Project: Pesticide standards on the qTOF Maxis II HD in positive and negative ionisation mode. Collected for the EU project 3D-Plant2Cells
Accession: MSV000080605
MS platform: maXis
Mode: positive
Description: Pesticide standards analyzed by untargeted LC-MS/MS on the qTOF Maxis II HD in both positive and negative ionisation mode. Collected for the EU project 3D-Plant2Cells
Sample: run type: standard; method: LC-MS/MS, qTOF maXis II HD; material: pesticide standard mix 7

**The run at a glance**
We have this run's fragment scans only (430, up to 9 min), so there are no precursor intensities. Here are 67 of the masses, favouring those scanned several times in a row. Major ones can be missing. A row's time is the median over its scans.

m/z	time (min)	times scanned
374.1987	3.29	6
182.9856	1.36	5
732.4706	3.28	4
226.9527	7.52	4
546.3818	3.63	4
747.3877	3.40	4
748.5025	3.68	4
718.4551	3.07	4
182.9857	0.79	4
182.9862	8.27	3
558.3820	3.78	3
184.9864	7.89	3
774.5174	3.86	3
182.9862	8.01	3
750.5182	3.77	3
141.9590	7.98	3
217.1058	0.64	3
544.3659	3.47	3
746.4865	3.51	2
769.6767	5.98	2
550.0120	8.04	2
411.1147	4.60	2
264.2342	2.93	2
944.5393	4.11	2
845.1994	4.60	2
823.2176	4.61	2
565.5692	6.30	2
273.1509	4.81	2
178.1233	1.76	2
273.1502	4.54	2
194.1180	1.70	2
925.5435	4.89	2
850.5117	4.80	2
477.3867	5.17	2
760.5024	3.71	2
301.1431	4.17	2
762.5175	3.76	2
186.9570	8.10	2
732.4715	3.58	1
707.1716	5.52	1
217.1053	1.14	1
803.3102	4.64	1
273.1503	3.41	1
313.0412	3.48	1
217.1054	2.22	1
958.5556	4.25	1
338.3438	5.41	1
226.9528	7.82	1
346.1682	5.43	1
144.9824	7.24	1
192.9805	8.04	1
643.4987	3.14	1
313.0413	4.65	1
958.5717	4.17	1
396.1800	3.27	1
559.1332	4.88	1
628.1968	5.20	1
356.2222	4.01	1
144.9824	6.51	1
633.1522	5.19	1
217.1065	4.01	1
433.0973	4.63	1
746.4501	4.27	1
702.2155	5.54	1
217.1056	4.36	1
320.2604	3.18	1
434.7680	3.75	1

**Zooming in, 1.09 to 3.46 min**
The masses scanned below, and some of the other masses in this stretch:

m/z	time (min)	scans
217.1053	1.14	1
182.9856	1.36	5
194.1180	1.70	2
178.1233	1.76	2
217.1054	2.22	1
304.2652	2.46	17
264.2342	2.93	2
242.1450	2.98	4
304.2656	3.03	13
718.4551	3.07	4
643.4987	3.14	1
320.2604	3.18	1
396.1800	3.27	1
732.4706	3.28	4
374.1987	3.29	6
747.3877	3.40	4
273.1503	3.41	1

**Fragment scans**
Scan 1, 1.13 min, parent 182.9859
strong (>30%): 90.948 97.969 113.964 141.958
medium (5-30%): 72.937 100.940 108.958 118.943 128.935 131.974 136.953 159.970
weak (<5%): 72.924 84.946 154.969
Likely inorganic or metal-containing ion.

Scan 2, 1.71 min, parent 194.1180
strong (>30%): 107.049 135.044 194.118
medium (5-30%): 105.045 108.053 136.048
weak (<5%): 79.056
The ion is C11H16NO2+. This scan alone may not settle the call.
Fragment ions: 107.049 C7H7O+ (loss of C4H9NO); 135.044 C8H7O2+ (loss of C3H9N); 194.118 C11H16NO2+ precursor

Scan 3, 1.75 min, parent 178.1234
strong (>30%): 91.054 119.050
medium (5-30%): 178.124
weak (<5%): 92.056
The ion is C11H16NO+.
Chance of each structure for C11H16NO [M]+: (2-formylphenyl)methyl-trimethylazanium, C[N+](C)(C)Cc1ccccc1C=O, p=38%; (4-formylphenyl)methyl-trimethylazanium, C[N+](C)(C)Cc1ccc(C=O)cc1, p=25%; trimethyl-(2-oxo-1-phenylethyl)azanium, C[N+](C)(C)C(C=O)c1ccccc1, p=5%; trimethyl(phenacyl)azanium, C[N+](C)(C)CC(=O)c1ccccc1, p=5%; none of these, p=27%
Fragment ions: 91.054 C7H7+ (loss of C4H9NO); 119.050 C8H7O+ (loss of C3H9N); 178.124 C11H16NO+ precursor

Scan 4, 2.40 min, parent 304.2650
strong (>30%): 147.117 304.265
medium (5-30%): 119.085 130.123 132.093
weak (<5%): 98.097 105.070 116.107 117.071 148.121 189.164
Fenpropimorph, CC(Cc1ccc(C(C)(C)C)cc1)CN1CC(C)OC(C)C1; C20H33NO, [M+H]+. No standard was run. Class: Benzene and substituted derivatives.
Chance of each structure for C20H33NO [M+H]+: Fenpropimorph, CC(Cc1ccc(C(C)(C)C)cc1)CN1CC(C)OC(C)C1, p=100%; none of these, p=0%
Fragment ions: 98.097 C6H12N+; 105.070 C8H9+; 116.107 C6H14NO+ from *N1CC(C)OC(C)C1; 117.071 C9H9+; 130.123 C7H16NO+ from *CN1CC(C)OC(C)C1; 132.093 C10H12+•; 147.117 C11H15+ from *Cc1ccc(C(C)(C)C)cc1; 189.164 C14H21+ from *CC(C)Cc1ccc(C(C)(C)C)cc1; 304.265 C20H34NO+ precursor

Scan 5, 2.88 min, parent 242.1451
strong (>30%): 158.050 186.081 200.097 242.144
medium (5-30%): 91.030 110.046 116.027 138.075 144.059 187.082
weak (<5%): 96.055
[M+H]+ of C10H19N5S; best candidate, uncertain: Terbutryn, CCNc1nc(NC(C)(C)C)nc(SC)n1. Class: Triazines.
Chance of each structure for C10H19N5S [M+H]+: Terbutryn, CCNc1nc(NC(C)(C)C)nc(SC)n1, p=69%; Prometryn, CSc1nc(NC(C)C)nc(NC(C)C)n1, p=19%; none of these, p=12%
Fragment ions: 91.030 C5H3N2+; 116.027 C3H6N3S+; 144.059 C5H10N3S+ (loss of C5H10N2); 186.081 C6H12N5S+ (loss of C4H8); 200.097 C7H14N5S+ (loss of C3H6); 242.144 C10H20N5S+ precursor

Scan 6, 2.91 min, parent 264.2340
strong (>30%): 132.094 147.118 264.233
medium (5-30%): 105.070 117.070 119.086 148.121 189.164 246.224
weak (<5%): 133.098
The ion is C17H30NO+. Class: Benzene and substituted derivatives.
Fragment ions: 105.070 C8H9+; 117.070 C9H9+; 119.086 C9H11+; 132.094 C10H12+•; 147.118 C11H15+; 189.164 C14H21+ (loss of C3H9NO); 264.233 C17H30NO+ precursor

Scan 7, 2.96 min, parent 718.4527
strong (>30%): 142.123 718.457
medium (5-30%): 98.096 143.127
Tentatively CCC1CCCC(OC2CCC(N(C)C)C(C)O2)C(C)C(=O)C2=CC3C(C=CC4CC(OC5OC(C)C(OC)C(O)C5OC)CC43)C2CC(=O)O1 or a related isomer (C40H63NO10, [M+H]+). Class: Organooxygen compounds.
Chance of each structure for C40H63NO10 [M+H]+: CCC1CCCC(OC2CCC(N(C)C)C(C)O2)C(C)C(=O)C2=CC3C(C=CC4CC(OC5OC(C)C(OC)C(O)C5OC)CC43)C2CC(=O)O1, p=7%; Spinosyn K, CCC1CCCC(OC2CCC(N(C)C)C(C)O2)C(C)C(=O)C2=CC3C(C=CC4CC(OC5OC(C)C(O)C(OC)C5OC)CC43)C2CC(=O)O1, p=4%; Spinosyn H, CCC1CCCC(OC2CCC(N(C)C)C(C)O2)C(C)C(=O)C2=CC3C(C=CC4CC(OC5OC(C)C(OC)C(OC)C5O)CC43)C2CC(=O)O1, p=3%; none of these, p=86%
Fragment ions: 98.096 C6H12N+; 142.123 C8H16NO+; 718.457 C40H64NO10+ precursor

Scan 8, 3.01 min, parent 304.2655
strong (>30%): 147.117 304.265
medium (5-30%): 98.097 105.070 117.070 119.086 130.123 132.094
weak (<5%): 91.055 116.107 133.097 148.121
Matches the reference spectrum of Fenpropimorph. Formula C20H33NO, ion [M+H]+, structure CC(Cc1ccc(C(C)(C)C)cc1)CN1CC(C)OC(C)C1. Class: Benzenoids > Benzene and substituted derivatives.
Fragment ions: 91.055 C7H7+ benzyl/tropylium; 98.097 C6H12N+; 105.070 C8H9+; 116.107 C6H14NO+ from *N1CC(C)OC(C)C1; 117.070 C9H9+; 119.086 C9H11+; 130.123 C7H16NO+ from *CN1CC(C)OC(C)C1; 132.094 C10H12+•; 147.117 C11H15+ from *Cc1ccc(C(C)(C)C)cc1; 304.265 C20H34NO+ precursor

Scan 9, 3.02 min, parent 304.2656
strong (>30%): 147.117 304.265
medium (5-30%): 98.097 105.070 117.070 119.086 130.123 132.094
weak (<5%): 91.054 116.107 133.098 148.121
C20H33NO, seen as [M+H]+. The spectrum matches Fenpropimorph, CC(Cc1ccc(C(C)(C)C)cc1)CN1CC(C)OC(C)C1 (MSI level 2). Class: Benzene and substituted derivatives.
Fragment ions: 91.054 C7H7+ benzyl/tropylium; 98.097 C6H12N+; 105.070 C8H9+; 116.107 C6H14NO+ from *N1CC(C)OC(C)C1; 117.070 C9H9+; 119.086 C9H11+; 130.123 C7H16NO+ from *CN1CC(C)OC(C)C1; 132.094 C10H12+•; 147.117 C11H15+ from *Cc1ccc(C(C)(C)C)cc1; 304.265 C20H34NO+ precursor

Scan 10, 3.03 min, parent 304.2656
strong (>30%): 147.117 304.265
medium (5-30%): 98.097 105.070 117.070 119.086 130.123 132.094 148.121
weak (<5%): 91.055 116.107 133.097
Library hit: Fenpropimorph; C20H33NO; [M+H]+; CC(Cc1ccc(C(C)(C)C)cc1)CN1CC(C)OC(C)C1. Class: Benzenoids / Benzene and substituted derivatives.
Fragment ions: 91.055 C7H7+ benzyl/tropylium; 98.097 C6H12N+; 105.070 C8H9+; 116.107 C6H14NO+ from *N1CC(C)OC(C)C1; 117.070 C9H9+; 119.086 C9H11+; 130.123 C7H16NO+ from *CN1CC(C)OC(C)C1; 132.094 C10H12+•; 147.117 C11H15+ from *Cc1ccc(C(C)(C)C)cc1; 304.265 C20H34NO+ precursor

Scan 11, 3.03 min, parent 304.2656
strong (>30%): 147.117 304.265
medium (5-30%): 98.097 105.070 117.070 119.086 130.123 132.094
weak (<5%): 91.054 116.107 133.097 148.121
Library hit: Fenpropimorph; C20H33NO; [M+H]+; CC(Cc1ccc(C(C)(C)C)cc1)CN1CC(C)OC(C)C1. Regioisomers cannot be ruled out by MS2. (Benzene and substituted derivatives).
Fragment ions: 91.054 C7H7+ benzyl/tropylium; 98.097 C6H12N+; 105.070 C8H9+; 116.107 C6H14NO+ from *N1CC(C)OC(C)C1; 117.070 C9H9+; 119.086 C9H11+; 130.123 C7H16NO+ from *CN1CC(C)OC(C)C1; 132.094 C10H12+•; 147.117 C11H15+ from *Cc1ccc(C(C)(C)C)cc1; 304.265 C20H34NO+ precursor

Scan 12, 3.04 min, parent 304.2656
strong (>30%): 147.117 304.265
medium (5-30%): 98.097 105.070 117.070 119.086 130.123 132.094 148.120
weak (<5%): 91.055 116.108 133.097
Fenpropimorph, C20H33NO, [M+H]+, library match (level 2). SMILES CC(Cc1ccc(C(C)(C)C)cc1)CN1CC(C)OC(C)C1 Isomers are not excluded. Belongs to Benzenoids / Benzene and substituted derivatives.
Fragment ions: 91.055 C7H7+ benzyl/tropylium; 98.097 C6H12N+; 105.070 C8H9+; 116.108 C6H14NO+ from *N1CC(C)OC(C)C1; 117.070 C9H9+; 119.086 C9H11+; 130.123 C7H16NO+ from *CN1CC(C)OC(C)C1; 132.094 C10H12+•; 147.117 C11H15+ from *Cc1ccc(C(C)(C)C)cc1; 304.265 C20H34NO+ precursor

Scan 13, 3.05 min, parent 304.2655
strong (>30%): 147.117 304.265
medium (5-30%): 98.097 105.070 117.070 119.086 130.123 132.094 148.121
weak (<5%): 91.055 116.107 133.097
Level 2: Fenpropimorph | C20H33NO | [M+H]+ | C(C)(Cc1ccc(C(C)(C)C)cc1)CN1CC(C)OC(C)C1. (Benzene and substituted derivatives).
Fragment ions: 91.055 C7H7+ benzyl/tropylium; 98.097 C6H12N+; 105.070 C8H9+; 116.107 C6H14NO+ from *N1CC(C)OC(C)C1; 117.070 C9H9+; 119.086 C9H11+; 130.123 C7H16NO+ from *CN1CC(C)OC(C)C1; 132.094 C10H12+•; 147.117 C11H15+ from *Cc1ccc(C(C)(C)C)cc1; 304.265 C20H34NO+ precursor

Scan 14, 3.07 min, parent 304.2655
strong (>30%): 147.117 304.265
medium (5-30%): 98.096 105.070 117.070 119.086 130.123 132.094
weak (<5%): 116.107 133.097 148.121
C20H33NO, seen as [M+H]+. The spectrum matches Fenpropimorph, CC(Cc1ccc(C(C)(C)C)cc1)CN1CC(C)OC(C)C1 (MSI level 2). Class: Benzenoids > Benzene and substituted derivatives.
Fragment ions: 98.096 C6H12N+; 105.070 C8H9+; 116.107 C6H14NO+ from *N1CC(C)OC(C)C1; 117.070 C9H9+; 119.086 C9H11+; 130.123 C7H16NO+ from *CN1CC(C)OC(C)C1; 132.094 C10H12+•; 147.117 C11H15+ from *Cc1ccc(C(C)(C)C)cc1; 304.265 C20H34NO+ precursor

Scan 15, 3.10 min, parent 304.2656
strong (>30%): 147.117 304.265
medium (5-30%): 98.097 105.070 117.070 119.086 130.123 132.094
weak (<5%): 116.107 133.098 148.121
Level 2: Fenpropimorph | C20H33NO | [M+H]+ | c1(C(C)(C)C)ccc(CC(C)CN2CC(C)OC(C)C2)cc1 Stereochemistry is not determined. Class: Benzenoids > Benzene and substituted derivatives.
Fragment ions: 98.097 C6H12N+; 105.070 C8H9+; 116.107 C6H14NO+ from *N1CC(C)OC(C)C1; 117.070 C9H9+; 119.086 C9H11+; 130.123 C7H16NO+ from *CN1CC(C)OC(C)C1; 132.094 C10H12+•; 147.117 C11H15+ from *Cc1ccc(C(C)(C)C)cc1; 304.265 C20H34NO+ precursor

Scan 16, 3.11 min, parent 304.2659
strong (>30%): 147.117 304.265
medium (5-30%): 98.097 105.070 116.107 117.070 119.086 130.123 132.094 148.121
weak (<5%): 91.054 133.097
Putatively Fenpropimorph (C20H33NO, [M+H]+): CC(Cc1ccc(C(C)(C)C)cc1)CN1CC(C)OC(C)C1. Belongs to Benzenoids > Benzene and substituted derivatives.
Fragment ions: 91.054 C7H7+ benzyl/tropylium; 98.097 C6H12N+; 105.070 C8H9+; 116.107 C6H14NO+ from *N1CC(C)OC(C)C1; 117.070 C9H9+; 119.086 C9H11+; 130.123 C7H16NO+ from *CN1CC(C)OC(C)C1; 132.094 C10H12+•; 147.117 C11H15+ from *Cc1ccc(C(C)(C)C)cc1; 304.265 C20H34NO+ precursor

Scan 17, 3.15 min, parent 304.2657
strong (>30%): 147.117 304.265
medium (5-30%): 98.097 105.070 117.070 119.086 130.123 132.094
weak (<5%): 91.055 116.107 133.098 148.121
Putatively Fenpropimorph (C20H33NO, [M+H]+): c1cc(CC(C)CN2CC(C)OC(C)C2)ccc1C(C)(C)C. (Benzenoids / Benzene and substituted derivatives).
Fragment ions: 91.055 C7H7+ benzyl/tropylium; 98.097 C6H12N+; 105.070 C8H9+; 116.107 C6H14NO+ from *N1CC(C)OC(C)C1; 117.070 C9H9+; 119.086 C9H11+; 130.123 C7H16NO+ from *CN1CC(C)OC(C)C1; 132.094 C10H12+•; 147.117 C11H15+ from *Cc1ccc(C(C)(C)C)cc1; 304.265 C20H34NO+ precursor

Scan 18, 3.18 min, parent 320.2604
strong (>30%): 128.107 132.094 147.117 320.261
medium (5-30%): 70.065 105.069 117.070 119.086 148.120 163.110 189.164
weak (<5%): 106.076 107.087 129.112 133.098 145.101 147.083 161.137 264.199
C20H34NO2+; most likely C20H33NO2 as [M+H]+. No structure assigned.
Fragment ions: 70.065 C4H8N+; 105.069 C8H9+; 117.070 C9H9+; 119.086 C9H11+; 128.107 C7H14NO+; 132.094 C10H12+•; 145.101 C11H13+; 147.117 C11H15+; 189.164 C14H21+; 320.261 C20H34NO2+ precursor

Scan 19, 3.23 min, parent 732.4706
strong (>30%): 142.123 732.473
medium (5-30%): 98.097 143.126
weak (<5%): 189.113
[M+H]+ of Spinosyn A (C41H65NO10); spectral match. CCC1CCCC(OC2CCC(N(C)C)C(C)O2)C(C)C(=O)C2=CC3C(C=CC4CC(OC5OC(C)C(OC)C(OC)C5OC)CC43)C2CC(=O)O1 No standard was run, so an isomer is possible. Class: Organooxygen compounds.
Fragment ions: 98.097 C6H12N+; 142.123 C8H16NO+; 189.113 C9H17O4+; 732.473 C41H66NO10+ precursor

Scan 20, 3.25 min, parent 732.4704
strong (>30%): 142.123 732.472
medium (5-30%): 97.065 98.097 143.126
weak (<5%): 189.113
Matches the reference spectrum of Spinosyn A. Formula C41H65NO10, ion [M+H]+, structure CCC1CCCC(OC2CCC(N(C)C)C(C)O2)C(C)C(=O)C2=CC3C(C=CC4CC(OC5OC(C)C(OC)C(OC)C5OC)CC43)C2CC(=O)O1. Isomers are not excluded. Belongs to Organic oxygen compounds > Organooxygen compounds.
Fragment ions: 97.065 C6H9O+; 98.097 C6H12N+; 142.123 C8H16NO+; 189.113 C9H17O4+; 732.472 C41H66NO10+ precursor

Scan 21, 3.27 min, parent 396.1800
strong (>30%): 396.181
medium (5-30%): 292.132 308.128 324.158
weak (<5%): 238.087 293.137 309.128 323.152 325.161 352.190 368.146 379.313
C21H27NNaO5+; most likely C21H27NO5 as [M+Na]+. No structure assigned. Class: Benzene and substituted derivatives.
Fragment ions: 238.087 C15H12NO2+; 292.132 C17H19NNaO2+; 324.158 C18H23NNaO3+ (loss of C3H4O2); 352.190 C20H27NNaO3+ (loss of CO2); 396.181 C21H27NNaO5+ precursor

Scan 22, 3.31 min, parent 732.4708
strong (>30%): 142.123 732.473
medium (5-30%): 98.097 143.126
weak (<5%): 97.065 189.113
C41H65NO10, seen as [M+H]+. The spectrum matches Spinosyn A, CCC1CCCC(OC2CCC(N(C)C)C(C)O2)C(C)C(=O)C2=CC3C(C=CC4CC(OC5OC(C)C(OC)C(OC)C5OC)CC43)C2CC(=O)O1 (MSI level 2). Stereochemistry is not determined. Class: Organooxygen compounds.
Fragment ions: 97.065 C6H9O+; 98.097 C6H12N+; 142.123 C8H16NO+; 189.113 C9H17O4+; 732.473 C41H66NO10+ precursor

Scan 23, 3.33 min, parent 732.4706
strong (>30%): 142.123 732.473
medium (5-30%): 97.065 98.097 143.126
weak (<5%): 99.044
Putatively Spinosyn A (C41H65NO10, [M+H]+): CCC1CCCC(OC2CCC(N(C)C)C(C)O2)C(C)C(=O)C2=CC3C(C=CC4CC(OC5OC(C)C(OC)C(OC)C5OC)CC43)C2CC(=O)O1 Regioisomers cannot be ruled out by MS2. Compound class: Organic oxygen compounds > Organooxygen compounds.
Fragment ions: 97.065 C6H9O+; 98.097 C6H12N+; 99.044 C5H7O2+; 142.123 C8H16NO+; 732.473 C41H66NO10+ precursor

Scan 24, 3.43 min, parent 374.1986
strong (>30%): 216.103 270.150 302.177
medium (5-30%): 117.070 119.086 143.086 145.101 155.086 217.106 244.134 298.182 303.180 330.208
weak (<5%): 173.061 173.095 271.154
Elutes with scan 21, and the two masses fit one molecule, C21H27NO5, as [M+Na]+ there and [M+H]+ here. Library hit: Spirotetramat; C21H27NO5; [M+H]+; CCOC(=O)OC1=C(c2cc(C)ccc2C)C(=O)NC12CCC(OC)CC2. Class: Benzenoids > Benzene and substituted derivatives.
Fragment ions: 117.070 C9H9+; 119.086 C9H11+; 143.086 C11H11+; 145.101 C11H13+; 155.086 C12H11+; 173.061 C11H9O2+; 216.103 C13H14NO2+; 244.134 C15H18NO2+; 270.150 C17H20NO2+; 298.182 C19H24NO2+ (loss of C2H4O3); 302.177 C18H24NO3+ from *OC1=C(c2cc(C)ccc2C)C(=O)NC12CCC(OC)CC2; 330.208 C20H28NO3+ (loss of CO2)

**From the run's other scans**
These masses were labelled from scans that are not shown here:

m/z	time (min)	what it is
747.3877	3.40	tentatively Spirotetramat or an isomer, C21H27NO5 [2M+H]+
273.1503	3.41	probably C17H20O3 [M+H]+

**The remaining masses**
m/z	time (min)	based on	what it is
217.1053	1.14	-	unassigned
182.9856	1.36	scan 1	probably an inorganic or metal-containing ion
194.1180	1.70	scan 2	probably C11H16NO2+
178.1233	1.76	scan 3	C11H16NO+
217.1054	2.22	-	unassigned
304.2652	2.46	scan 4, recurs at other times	Fenpropimorph, C20H33NO [M+H]+ (perhaps background, or a peak's tail)
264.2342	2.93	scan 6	C17H30NO+
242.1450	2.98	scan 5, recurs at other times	tentatively Terbutryn, C10H19N5S [M+H]+ (perhaps background, or a peak's tail)
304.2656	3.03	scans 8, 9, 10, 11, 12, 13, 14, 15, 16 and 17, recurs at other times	putatively Fenpropimorph, C20H33NO [M+H]+ (perhaps background, or a peak's tail)
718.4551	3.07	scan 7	tentatively CCC1CCCC(OC2CCC(N(C)C)C(C)O2)C(C)C(=O)C2=CC3C(C=CC4CC(OC5OC(C)C(OC)C(O)C5OC)CC43)C2CC(=O)O1 or an isomer, C40H63NO10 [M+H]+
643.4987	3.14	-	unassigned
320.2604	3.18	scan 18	probably C20H33NO2 [M+H]+
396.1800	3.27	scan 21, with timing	probably [M+Na]+ of the molecule that gives 374.1987 (putatively Spirotetramat)
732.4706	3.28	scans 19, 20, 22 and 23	putatively Spinosyn A or an isomer, C41H65NO10 [M+H]+
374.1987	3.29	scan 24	putatively Spirotetramat, C21H27NO5 [M+H]+

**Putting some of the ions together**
- At 3.29 min, 2 masses probably come from one molecule, putatively Spirotetramat (C21H27NO5): 374.1987 [M+H]+ and 396.1800 [M+Na]+.